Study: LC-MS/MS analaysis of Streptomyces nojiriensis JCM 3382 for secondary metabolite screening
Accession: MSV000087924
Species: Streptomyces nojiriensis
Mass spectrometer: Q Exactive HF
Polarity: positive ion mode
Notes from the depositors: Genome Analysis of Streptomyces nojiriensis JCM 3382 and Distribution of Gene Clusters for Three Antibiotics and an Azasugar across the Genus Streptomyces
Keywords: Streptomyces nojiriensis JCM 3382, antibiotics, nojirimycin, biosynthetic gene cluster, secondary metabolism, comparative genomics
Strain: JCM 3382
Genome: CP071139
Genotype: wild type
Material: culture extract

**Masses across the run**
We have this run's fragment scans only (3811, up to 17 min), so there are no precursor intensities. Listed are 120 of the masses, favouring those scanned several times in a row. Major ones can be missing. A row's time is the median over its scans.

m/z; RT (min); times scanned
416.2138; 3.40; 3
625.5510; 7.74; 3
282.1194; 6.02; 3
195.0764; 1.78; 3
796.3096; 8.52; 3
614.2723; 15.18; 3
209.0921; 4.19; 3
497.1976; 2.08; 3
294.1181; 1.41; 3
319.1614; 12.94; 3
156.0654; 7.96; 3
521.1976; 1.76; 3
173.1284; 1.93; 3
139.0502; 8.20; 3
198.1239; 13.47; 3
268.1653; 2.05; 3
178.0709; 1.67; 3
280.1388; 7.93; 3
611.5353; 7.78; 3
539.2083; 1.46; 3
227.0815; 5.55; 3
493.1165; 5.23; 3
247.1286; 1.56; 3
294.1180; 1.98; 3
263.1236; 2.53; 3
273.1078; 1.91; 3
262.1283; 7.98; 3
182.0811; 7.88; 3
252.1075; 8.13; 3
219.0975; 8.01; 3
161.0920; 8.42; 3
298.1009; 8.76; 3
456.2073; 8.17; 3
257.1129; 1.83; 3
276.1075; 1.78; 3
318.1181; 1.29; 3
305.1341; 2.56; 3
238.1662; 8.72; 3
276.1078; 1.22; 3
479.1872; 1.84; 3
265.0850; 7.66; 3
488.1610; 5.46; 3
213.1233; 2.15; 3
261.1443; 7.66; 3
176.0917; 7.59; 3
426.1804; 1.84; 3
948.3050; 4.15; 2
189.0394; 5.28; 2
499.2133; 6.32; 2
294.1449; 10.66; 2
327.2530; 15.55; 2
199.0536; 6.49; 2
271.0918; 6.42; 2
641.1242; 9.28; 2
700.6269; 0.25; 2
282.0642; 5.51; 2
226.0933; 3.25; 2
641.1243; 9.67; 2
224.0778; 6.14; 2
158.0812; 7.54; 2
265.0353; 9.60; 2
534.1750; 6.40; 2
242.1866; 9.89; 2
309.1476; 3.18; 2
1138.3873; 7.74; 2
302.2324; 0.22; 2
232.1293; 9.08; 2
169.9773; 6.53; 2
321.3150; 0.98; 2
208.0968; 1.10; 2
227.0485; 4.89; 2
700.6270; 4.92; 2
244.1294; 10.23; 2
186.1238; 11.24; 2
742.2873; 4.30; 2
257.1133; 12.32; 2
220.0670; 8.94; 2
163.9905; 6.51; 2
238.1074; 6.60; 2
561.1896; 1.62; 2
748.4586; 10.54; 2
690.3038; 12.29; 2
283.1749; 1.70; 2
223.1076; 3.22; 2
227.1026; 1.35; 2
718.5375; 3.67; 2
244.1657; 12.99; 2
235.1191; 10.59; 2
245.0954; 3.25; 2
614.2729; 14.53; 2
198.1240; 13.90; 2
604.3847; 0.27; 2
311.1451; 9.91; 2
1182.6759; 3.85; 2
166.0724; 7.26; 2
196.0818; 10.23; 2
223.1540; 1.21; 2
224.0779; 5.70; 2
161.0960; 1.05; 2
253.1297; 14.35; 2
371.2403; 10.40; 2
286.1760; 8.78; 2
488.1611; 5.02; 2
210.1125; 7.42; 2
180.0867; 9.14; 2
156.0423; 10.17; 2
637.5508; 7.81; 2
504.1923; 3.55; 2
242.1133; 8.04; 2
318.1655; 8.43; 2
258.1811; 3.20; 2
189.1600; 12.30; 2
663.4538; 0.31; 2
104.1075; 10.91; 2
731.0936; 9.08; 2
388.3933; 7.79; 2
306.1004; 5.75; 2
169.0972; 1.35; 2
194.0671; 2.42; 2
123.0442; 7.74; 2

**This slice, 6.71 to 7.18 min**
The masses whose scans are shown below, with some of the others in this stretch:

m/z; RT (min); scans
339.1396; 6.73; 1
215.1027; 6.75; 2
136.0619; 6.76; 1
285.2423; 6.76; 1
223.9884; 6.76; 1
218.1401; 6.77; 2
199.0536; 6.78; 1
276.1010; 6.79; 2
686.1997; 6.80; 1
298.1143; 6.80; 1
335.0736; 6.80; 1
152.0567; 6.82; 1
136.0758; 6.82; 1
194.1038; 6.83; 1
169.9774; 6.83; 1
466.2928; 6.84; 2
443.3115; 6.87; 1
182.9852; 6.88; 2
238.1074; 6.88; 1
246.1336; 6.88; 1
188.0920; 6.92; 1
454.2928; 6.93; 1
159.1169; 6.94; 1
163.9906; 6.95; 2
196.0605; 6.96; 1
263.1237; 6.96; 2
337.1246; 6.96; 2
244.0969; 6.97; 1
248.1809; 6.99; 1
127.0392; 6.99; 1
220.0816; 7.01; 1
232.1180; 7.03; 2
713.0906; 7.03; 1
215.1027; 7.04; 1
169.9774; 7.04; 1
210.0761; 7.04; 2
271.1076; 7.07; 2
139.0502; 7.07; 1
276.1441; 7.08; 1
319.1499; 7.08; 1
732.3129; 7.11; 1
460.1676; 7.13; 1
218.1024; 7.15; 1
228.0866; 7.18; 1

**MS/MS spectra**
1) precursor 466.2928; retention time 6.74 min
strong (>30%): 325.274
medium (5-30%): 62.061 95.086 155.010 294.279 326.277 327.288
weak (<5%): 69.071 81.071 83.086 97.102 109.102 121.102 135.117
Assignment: LPE 17:1, C22H44NO7P, [M+H]+; lysophosphatidylethanolamine by its class-specific fragments.
Fragment ions: 62.061 C2H8NO+; 69.071 C5H9+; 81.071 C6H9+; 83.086 C6H11+; 95.086 C7H11+; 155.010 C3H8O5P+

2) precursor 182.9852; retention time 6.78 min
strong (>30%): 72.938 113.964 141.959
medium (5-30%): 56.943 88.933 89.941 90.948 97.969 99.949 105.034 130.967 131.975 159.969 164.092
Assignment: Likely inorganic or metal-containing ion. Estimated probability 0.80.

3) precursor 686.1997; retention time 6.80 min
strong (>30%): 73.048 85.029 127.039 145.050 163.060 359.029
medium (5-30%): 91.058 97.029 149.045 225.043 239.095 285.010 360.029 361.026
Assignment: Fragments with one fitting formula: 149.045 C5H9O5+, 127.039 C6H7O3+, 97.029 C5H5O2+, 85.029 C4H5O2+.

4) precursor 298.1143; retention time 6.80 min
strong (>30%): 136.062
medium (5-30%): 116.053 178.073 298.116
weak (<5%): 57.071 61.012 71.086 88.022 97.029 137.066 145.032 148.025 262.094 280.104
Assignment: Ion formula probably C11H16N5O5+. This spectrum alone may not be enough to confirm it. Estimated probability 0.75.
Fragment ions: 136.062 C5H6N5+ (C6H10O5 lost); 262.094 C11H12N5O3+ (2 H2O lost); 298.116 precursor

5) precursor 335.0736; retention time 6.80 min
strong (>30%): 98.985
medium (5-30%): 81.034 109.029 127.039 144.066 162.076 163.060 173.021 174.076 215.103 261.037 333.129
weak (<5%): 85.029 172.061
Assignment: Ion C9H20O11P+, likely [M+H]+ of C9H19O11P; structure open. Estimated probability 0.94. Likely class: Glycerophospholipids.
Fragment ions: 81.034 C5H5O+; 98.985 H4O4P+; 109.029 C6H5O2+; 127.039 C6H7O3+; 163.060 C6H11O5+ (C3H9O6P lost); 173.021 C3H10O6P+ (C6H10O5 lost); 261.037 C6H14O9P+ (C3H6O2 lost)
Possible structures for C9H19O11P [M+H]+ (probability): Glycerylphosphoinositol, O=P(O)(OCC(O)CO)OC1C(O)C(O)C(O)C(O)C1O, p=0.24; O=P(O)(OCC(O)CO)OC1OC(CO)C(O)C(O)C1O, p=0.04; O=P(O)(OC(CO)CO)OC1C(O)C(O)C(O)C(O)C1O (in silico), p=0.03; other, p=0.69

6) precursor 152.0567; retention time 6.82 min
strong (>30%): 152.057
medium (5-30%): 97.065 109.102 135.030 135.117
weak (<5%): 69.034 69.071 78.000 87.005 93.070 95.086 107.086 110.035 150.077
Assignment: Composition C5H6N5O+; not identified further.

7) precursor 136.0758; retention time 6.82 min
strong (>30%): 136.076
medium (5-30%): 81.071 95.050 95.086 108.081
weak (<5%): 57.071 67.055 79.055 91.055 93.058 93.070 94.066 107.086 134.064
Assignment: Composition C8H10NO+; not identified further. Estimated probability 0.96.
Fragment ions: 67.055 C5H7+ (C3H3NO lost); 79.055 C6H7+ (C2H3NO lost); 81.071 C6H9+ (C2HNO lost); 91.055 C7H7+ (CH3NO lost); 93.058 C6H7N+•; 93.070 C7H9+ (HNCO lost); 94.066 C6H8N+ (C2H2O lost); 95.050 C6H7O+ (C2H3N lost); 108.081 C7H10N+ (CO lost); 136.076 precursor

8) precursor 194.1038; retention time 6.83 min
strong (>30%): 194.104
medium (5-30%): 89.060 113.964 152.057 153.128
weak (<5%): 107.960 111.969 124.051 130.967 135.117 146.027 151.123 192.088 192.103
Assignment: Precursor loses C3H6 to 152.057. Fragments with one fitting formula: 124.051 C5H6N3O+, 89.060 C4H9O2+. Possible markers: 89.060 (polyethylene glycol unit).

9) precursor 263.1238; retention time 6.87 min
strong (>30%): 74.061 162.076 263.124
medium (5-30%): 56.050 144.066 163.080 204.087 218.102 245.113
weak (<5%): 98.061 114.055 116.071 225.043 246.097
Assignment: Ion C10H19N2O6+, likely [M+H]+ of C10H18N2O6; structure open. Estimated probability 0.98.
Fragment ions: 56.050 C3H6N+; 74.061 C3H8NO+ (C7H11NO5 lost); 144.066 C6H10NO3+ (C4H9NO3 lost); 162.076 C6H12NO4+ (C4H7NO2 lost); 204.087 C8H14NO5+ (C2H5NO lost); 218.102 C9H16NO5+ (CH3NO lost); 245.113 C10H17N2O5+ (H2O lost); 263.124 precursor

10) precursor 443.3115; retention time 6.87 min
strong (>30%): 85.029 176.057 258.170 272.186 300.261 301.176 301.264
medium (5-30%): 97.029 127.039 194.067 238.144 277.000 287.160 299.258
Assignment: Fragments with one fitting formula: 127.039 C6H7O3+, 97.029 C5H5O2+, 85.029 C4H5O2+.

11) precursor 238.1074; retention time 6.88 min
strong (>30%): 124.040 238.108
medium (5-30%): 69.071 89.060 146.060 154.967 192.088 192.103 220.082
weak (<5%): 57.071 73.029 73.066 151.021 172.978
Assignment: Composition C12H16NO4+; not identified further. Estimated probability 0.95.
Fragment ions: 57.071 C4H9+ (C8H7NO4 lost); 69.071 C5H9+ (C7H7NO4 lost); 73.029 C3H5O2+ (C9H11NO2 lost); 73.066 C4H9O+ (C8H7NO3 lost); 89.060 C4H9O2+ (C8H7NO2 lost); 124.040 C6H6NO2+ (C6H10O2 lost); 146.060 C9H8NO+ (C3H8O3 lost); 192.103 C11H14NO2+ (CH2O2 lost); 238.108 precursor

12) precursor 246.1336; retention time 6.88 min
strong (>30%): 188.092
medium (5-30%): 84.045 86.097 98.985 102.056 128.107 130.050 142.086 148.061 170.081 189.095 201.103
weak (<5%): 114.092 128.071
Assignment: Ion C11H20NO5+, likely [M+H]+ of C11H19NO5; structure open. Estimated probability 0.99. Likely class: Carboxylic acids and derivatives.
Fragment ions: 84.045 C4H6NO+ (C7H14O4 lost); 86.097 C5H12N+ (C6H8O5 lost); 102.056 C4H8NO2+ (C7H12O3 lost); 114.092 C6H12NO+ (C5H8O4 lost); 128.071 C6H10NO2+ (C5H10O3 lost); 128.107 C7H14NO+ (C4H6O4 lost); 130.050 C5H8NO3+ (C6H12O2 lost); 142.086 C7H12NO2+ (C4H8O3 lost); 148.061 C5H10NO4+ (C6H10O lost); 170.081 C8H12NO3+ (C3H8O2 lost); 188.092 C8H14NO4+ (C3H6O lost)
Possible structures for C11H19NO5 [M+H]+ (probability): CC(=O)CC(C)(C)NC(CCC(=O)O)C(=O)O (in silico), p=0.09; CCC(CC(C)=O)NC(CCC(=O)O)C(=O)O (in silico), p=0.07; other, p=0.84

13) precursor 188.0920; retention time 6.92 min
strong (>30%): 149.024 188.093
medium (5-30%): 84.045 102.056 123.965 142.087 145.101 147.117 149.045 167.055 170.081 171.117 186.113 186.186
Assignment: Ion formula probably C8H14NO4+. This spectrum alone may not be enough to confirm it.

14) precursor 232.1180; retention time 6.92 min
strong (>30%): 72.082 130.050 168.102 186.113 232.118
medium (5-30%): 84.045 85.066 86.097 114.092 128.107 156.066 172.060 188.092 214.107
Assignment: Ion C10H18NO5+, likely [M+H]+ of C10H17NO5; structure open. Estimated probability 0.97.
Fragment ions: 72.082 C4H10N+ (C6H8O5 lost); 84.045 C4H6NO+ (C6H12O4 lost); 85.066 C5H9O+ (C5H9NO4 lost); 86.097 C5H12N+ (C5H6O5 lost); 114.092 C6H12NO+ (C4H6O4 lost); 128.107 C7H14NO+ (C3H4O4 lost); 130.050 C5H8NO3+ (C5H10O2 lost); 156.066 C7H10NO3+ (C3H8O2 lost); 168.102 C9H14NO2+ (CH2O2 + H2O lost); 172.060 C7H10NO4+ (C3H8O lost); 186.113 C9H16NO3+ (CH2O2 lost); 188.092 C8H14NO4+ (C2H4O lost); 214.107 C10H16NO4+ (H2O lost); 232.118 precursor

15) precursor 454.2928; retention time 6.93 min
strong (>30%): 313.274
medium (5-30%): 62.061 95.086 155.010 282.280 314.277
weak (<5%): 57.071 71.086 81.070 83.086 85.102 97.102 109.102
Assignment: Fragments are those of a lysophosphatidylethanolamine. Mass fits LPE 16:0, C21H44NO7P, as [M+H]+. The spectrum gives chain length, not branching or attachment site.
Fragment ions: 57.071 C4H9+; 62.061 C2H8NO+; 83.086 C6H11+; 95.086 C7H11+; 155.010 C3H8O5P+; 282.280 C18H36NO+ (C3H9O6P lost)

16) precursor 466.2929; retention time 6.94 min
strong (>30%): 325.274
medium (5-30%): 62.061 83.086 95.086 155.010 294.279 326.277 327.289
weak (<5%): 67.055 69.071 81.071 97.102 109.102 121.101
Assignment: Level 3: LPE 17:1 | C22H44NO7P | [M+H]+. The chain is known only by its carbons and double bonds.
Fragment ions: 62.061 C2H8NO+; 69.071 C5H9+; 81.071 C6H9+; 83.086 C6H11+; 95.086 C7H11+; 155.010 C3H8O5P+; 325.274 C20H37O3+ (C2H8NO4P lost)

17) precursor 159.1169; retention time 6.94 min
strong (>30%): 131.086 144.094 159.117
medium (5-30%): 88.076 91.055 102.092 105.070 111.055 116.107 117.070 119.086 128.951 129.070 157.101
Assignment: Composition C12H15+; not identified further. Estimated probability 0.97.
Fragment ions: 91.055 C7H7+ (C5H8 lost); 105.070 C8H9+ (C4H6 lost); 117.070 C9H9+ (C3H6 lost); 119.086 C9H11+ (C3H4 lost); 129.070 C10H9+ (C2H6 lost); 131.086 C10H11+ (C2H4 lost); 144.094 C11H12+•; 159.117 precursor

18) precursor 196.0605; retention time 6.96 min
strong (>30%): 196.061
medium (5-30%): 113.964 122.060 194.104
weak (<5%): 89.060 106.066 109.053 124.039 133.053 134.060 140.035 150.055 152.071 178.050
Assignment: Ion C9H10NO4+, likely [M+H]+ of C9H9NO4; structure open.

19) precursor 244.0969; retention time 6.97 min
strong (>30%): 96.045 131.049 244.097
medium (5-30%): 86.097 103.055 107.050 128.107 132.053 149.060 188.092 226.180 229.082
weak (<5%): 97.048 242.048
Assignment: Ion formula probably C14H14NO3+. Estimated probability 0.86.
Fragment ions: 96.045 C5H6NO+ (C9H8O2 lost); 103.055 C8H7+ (C6H7NO3 lost); 107.050 C7H7O+ (C7H7NO2 lost); 131.049 C9H7O+ (C5H7NO2 lost); 149.060 C9H9O2+ (C5H5NO lost); 244.097 precursor

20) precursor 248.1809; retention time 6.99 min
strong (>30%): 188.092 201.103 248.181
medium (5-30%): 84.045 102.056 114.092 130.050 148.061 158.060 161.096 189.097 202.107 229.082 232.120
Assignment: Fragments with one fitting formula: 114.092 C6H12NO+.

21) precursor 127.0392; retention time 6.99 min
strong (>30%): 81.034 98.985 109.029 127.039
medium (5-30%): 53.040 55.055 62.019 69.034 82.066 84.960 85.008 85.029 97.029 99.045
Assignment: Composition C6H7O3+; not identified further. Estimated probability 1.00.
Fragment ions: 53.040 C4H5+ (C2H2O3 lost); 55.055 C4H7+ (C2O3 lost); 69.034 C4H5O+ (C2H2O2 lost); 81.034 C5H5O+ (CH2O2 lost); 85.029 C4H5O2+ (C2H2O lost); 97.029 C5H5O2+ (CH2O lost); 99.045 C5H7O2+ (CO lost); 109.029 C6H5O2+ (H2O lost); 127.039 precursor

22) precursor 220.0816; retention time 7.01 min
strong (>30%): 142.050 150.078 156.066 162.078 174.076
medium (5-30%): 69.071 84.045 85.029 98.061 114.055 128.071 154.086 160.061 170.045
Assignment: Ion C8H14NO6+, likely [M+H]+ of C8H13NO6; structure open. Estimated probability 1.00.
Fragment ions: 69.071 C5H9+ (C3H5NO6 lost); 84.045 C4H6NO+ (C4H8O5 lost); 85.029 C4H5O2+ (C4H9NO4 lost); 98.061 C5H8NO+ (C3H6O5 lost); 114.055 C5H8NO2+ (C3H6O4 lost); 128.071 C6H10NO2+ (C2H4O4 lost); 142.050 C6H8NO3+ (C2H6O3 lost); 150.078 C5H12NO4+ (C3H2O2 lost); 156.066 C7H10NO3+ (CH2O2 + H2O lost); 160.061 C6H10NO4+ (C2H4O2 lost); 162.078 C6H12NO4+ (C2H2O2 lost); 170.045 C7H8NO4+; 174.076 C7H12NO4+ (CH2O2 lost)
Possible structures for C8H13NO6 [M+H]+ (probability): 2-[(2-methoxyacetyl)amino]pentanedioic acid, COCC(=O)NC(CCC(=O)O)C(=O)O, p=0.15; COC(=O)CNC(CCC(=O)O)C(=O)O (in silico), p=0.03; other, p=0.82

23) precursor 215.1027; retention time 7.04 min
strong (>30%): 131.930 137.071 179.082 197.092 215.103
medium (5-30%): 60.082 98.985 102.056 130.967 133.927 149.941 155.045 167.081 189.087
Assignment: Ion C9H15N2O4+, likely [M+H]+ of C9H14N2O4; structure open. Estimated probability 0.95.
Fragment ions: 60.082 C3H10N+ (C6H5NO4 lost); 102.056 C4H8NO2+ (C5H7NO2 lost); 137.071 C7H9N2O+ (C2H6O3 lost); 155.045 C6H7N2O3+ (C3H8O lost); 167.081 C8H11N2O2+ (CH4O2 lost); 179.082 C9H11N2O2+ (2 H2O lost); 189.087 C7H13N2O4+ (C2H2 lost); 197.092 C9H13N2O3+ (H2O lost); 215.103 precursor

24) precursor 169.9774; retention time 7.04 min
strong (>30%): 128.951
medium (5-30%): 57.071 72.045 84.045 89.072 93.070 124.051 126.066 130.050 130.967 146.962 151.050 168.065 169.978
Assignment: Reads as iron adduct ion (FeC4H6N2O2+). Estimated probability 0.97.

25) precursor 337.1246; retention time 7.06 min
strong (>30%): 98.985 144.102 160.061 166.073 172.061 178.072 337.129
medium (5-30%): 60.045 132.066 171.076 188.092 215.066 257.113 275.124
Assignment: Fragments with one fitting formula: 166.073 C6H8N5O+, 160.061 C6H10NO4+, 144.102 C7H14NO2+, 132.066 C5H10NO3+.

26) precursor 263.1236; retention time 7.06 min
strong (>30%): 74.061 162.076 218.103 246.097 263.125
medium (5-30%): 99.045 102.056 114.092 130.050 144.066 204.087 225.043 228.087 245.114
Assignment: Ion C10H19N2O6+, likely [M+H]+ of C10H18N2O6; structure open. Estimated probability 0.95.
Fragment ions: 74.061 C3H8NO+ (C7H11NO5 lost); 99.045 C5H7O2+ (C5H12N2O4 lost); 102.056 C4H8NO2+ (C6H11NO4 lost); 114.092 C6H12NO+ (C4H7NO5 lost); 130.050 C5H8NO3+ (C5H11NO3 lost); 144.066 C6H10NO3+ (C4H9NO3 lost); 162.076 C6H12NO4+ (C4H7NO2 lost); 204.087 C8H14NO5+ (C2H5NO lost); 218.103 C9H16NO5+ (CH3NO lost); 228.087 C10H14NO5+ (H2O + NH3 lost); 245.114 C10H17N2O5+ (H2O lost); 263.125 precursor

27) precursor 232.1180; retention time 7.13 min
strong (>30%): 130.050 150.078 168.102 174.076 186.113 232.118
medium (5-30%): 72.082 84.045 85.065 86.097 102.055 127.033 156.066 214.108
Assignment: Ion C10H18NO5+, likely [M+H]+ of C10H17NO5; structure open. Estimated probability 0.98.
Fragment ions: 72.082 C4H10N+ (C6H8O5 lost); 84.045 C4H6NO+ (C6H12O4 lost); 85.065 C5H9O+ (C5H9NO4 lost); 86.097 C5H12N+ (C5H6O5 lost); 102.055 C4H8NO2+ (C6H10O3 lost); 130.050 C5H8NO3+ (C5H10O2 lost); 156.066 C7H10NO3+ (C3H8O2 lost); 168.102 C9H14NO2+ (CH2O2 + H2O lost); 174.076 C7H12NO4+ (C3H6O lost); 186.113 C9H16NO3+ (CH2O2 lost); 214.108 C10H16NO4+ (H2O lost)
Possible structures for C10H17NO5 [M+H]+ (probability): CC(=O)CC(C)NC(CCC(=O)O)C(=O)O (in silico), p=0.13; CCC(=O)C(C)NC(CCC(=O)O)C(=O)O (in silico), p=0.03; other, p=0.84

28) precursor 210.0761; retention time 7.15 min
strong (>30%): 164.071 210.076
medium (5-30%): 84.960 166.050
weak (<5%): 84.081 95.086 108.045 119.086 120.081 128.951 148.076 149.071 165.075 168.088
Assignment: Ion C10H12NO4+, likely [M+H]+ of C10H11NO4; structure open. Estimated probability 0.83.
Fragment ions: 95.086 C7H11+ (C3HNO4 lost); 108.045 C6H6NO+ (C4H6O3 lost); 119.086 C9H11+ (CHNO4 lost); 120.081 C8H10N+ (C2H2O4 lost); 148.076 C9H10NO+ (CH2O3 lost); 164.071 C9H10NO2+ (CH2O2 lost); 166.050 C8H8NO3+ (C2H4O lost); 210.076 precursor

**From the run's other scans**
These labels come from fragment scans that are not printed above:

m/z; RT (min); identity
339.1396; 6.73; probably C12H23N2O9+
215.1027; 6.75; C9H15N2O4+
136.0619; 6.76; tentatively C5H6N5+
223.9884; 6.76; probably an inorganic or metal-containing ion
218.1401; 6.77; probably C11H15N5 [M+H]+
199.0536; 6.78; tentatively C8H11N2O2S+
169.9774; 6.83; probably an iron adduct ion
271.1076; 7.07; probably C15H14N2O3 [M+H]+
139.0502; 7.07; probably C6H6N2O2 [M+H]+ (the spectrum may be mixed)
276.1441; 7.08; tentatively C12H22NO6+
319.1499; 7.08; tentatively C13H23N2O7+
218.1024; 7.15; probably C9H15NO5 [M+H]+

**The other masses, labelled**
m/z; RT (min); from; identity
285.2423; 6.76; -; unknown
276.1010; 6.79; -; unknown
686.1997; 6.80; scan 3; unknown
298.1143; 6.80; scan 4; tentatively C11H16N5O5+
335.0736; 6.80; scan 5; probably C9H19O11P [M+H]+
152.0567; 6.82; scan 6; probably C5H6N5O+
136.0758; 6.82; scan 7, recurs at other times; C8H10NO+ (perhaps background, or a peak's tail)
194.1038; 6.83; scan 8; unknown
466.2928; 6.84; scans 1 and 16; LPE 17:1, C22H44NO7P [M+H]+
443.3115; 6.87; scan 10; unknown
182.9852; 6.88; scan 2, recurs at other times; probably an inorganic or metal-containing ion (perhaps background, or a peak's tail)
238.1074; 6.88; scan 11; C12H16NO4+
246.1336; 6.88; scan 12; probably C11H19NO5 [M+H]+
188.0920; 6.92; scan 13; tentatively C8H14NO4+
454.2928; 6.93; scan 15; LPE 16:0, C21H44NO7P [M+H]+
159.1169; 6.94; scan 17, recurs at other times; C12H15+ (perhaps background, or a peak's tail)
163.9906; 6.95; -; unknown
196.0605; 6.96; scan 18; probably C9H9NO4 [M+H]+
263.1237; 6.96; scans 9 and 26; probably C10H18N2O6 [M+H]+
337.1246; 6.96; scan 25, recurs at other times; unknown (perhaps background, or a peak's tail)
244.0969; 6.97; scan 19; tentatively C14H14NO3+
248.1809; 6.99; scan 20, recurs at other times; unknown (perhaps background, or a peak's tail)
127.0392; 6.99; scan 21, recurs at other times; C6H7O3+ (perhaps background, or a peak's tail)
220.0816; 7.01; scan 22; probably C8H13NO6 [M+H]+
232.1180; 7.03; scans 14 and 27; probably C10H17NO5 [M+H]+
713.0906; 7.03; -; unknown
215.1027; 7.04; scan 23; probably C9H14N2O4 [M+H]+
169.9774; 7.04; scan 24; probably an iron adduct ion
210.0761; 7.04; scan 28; probably C10H11NO4 [M+H]+
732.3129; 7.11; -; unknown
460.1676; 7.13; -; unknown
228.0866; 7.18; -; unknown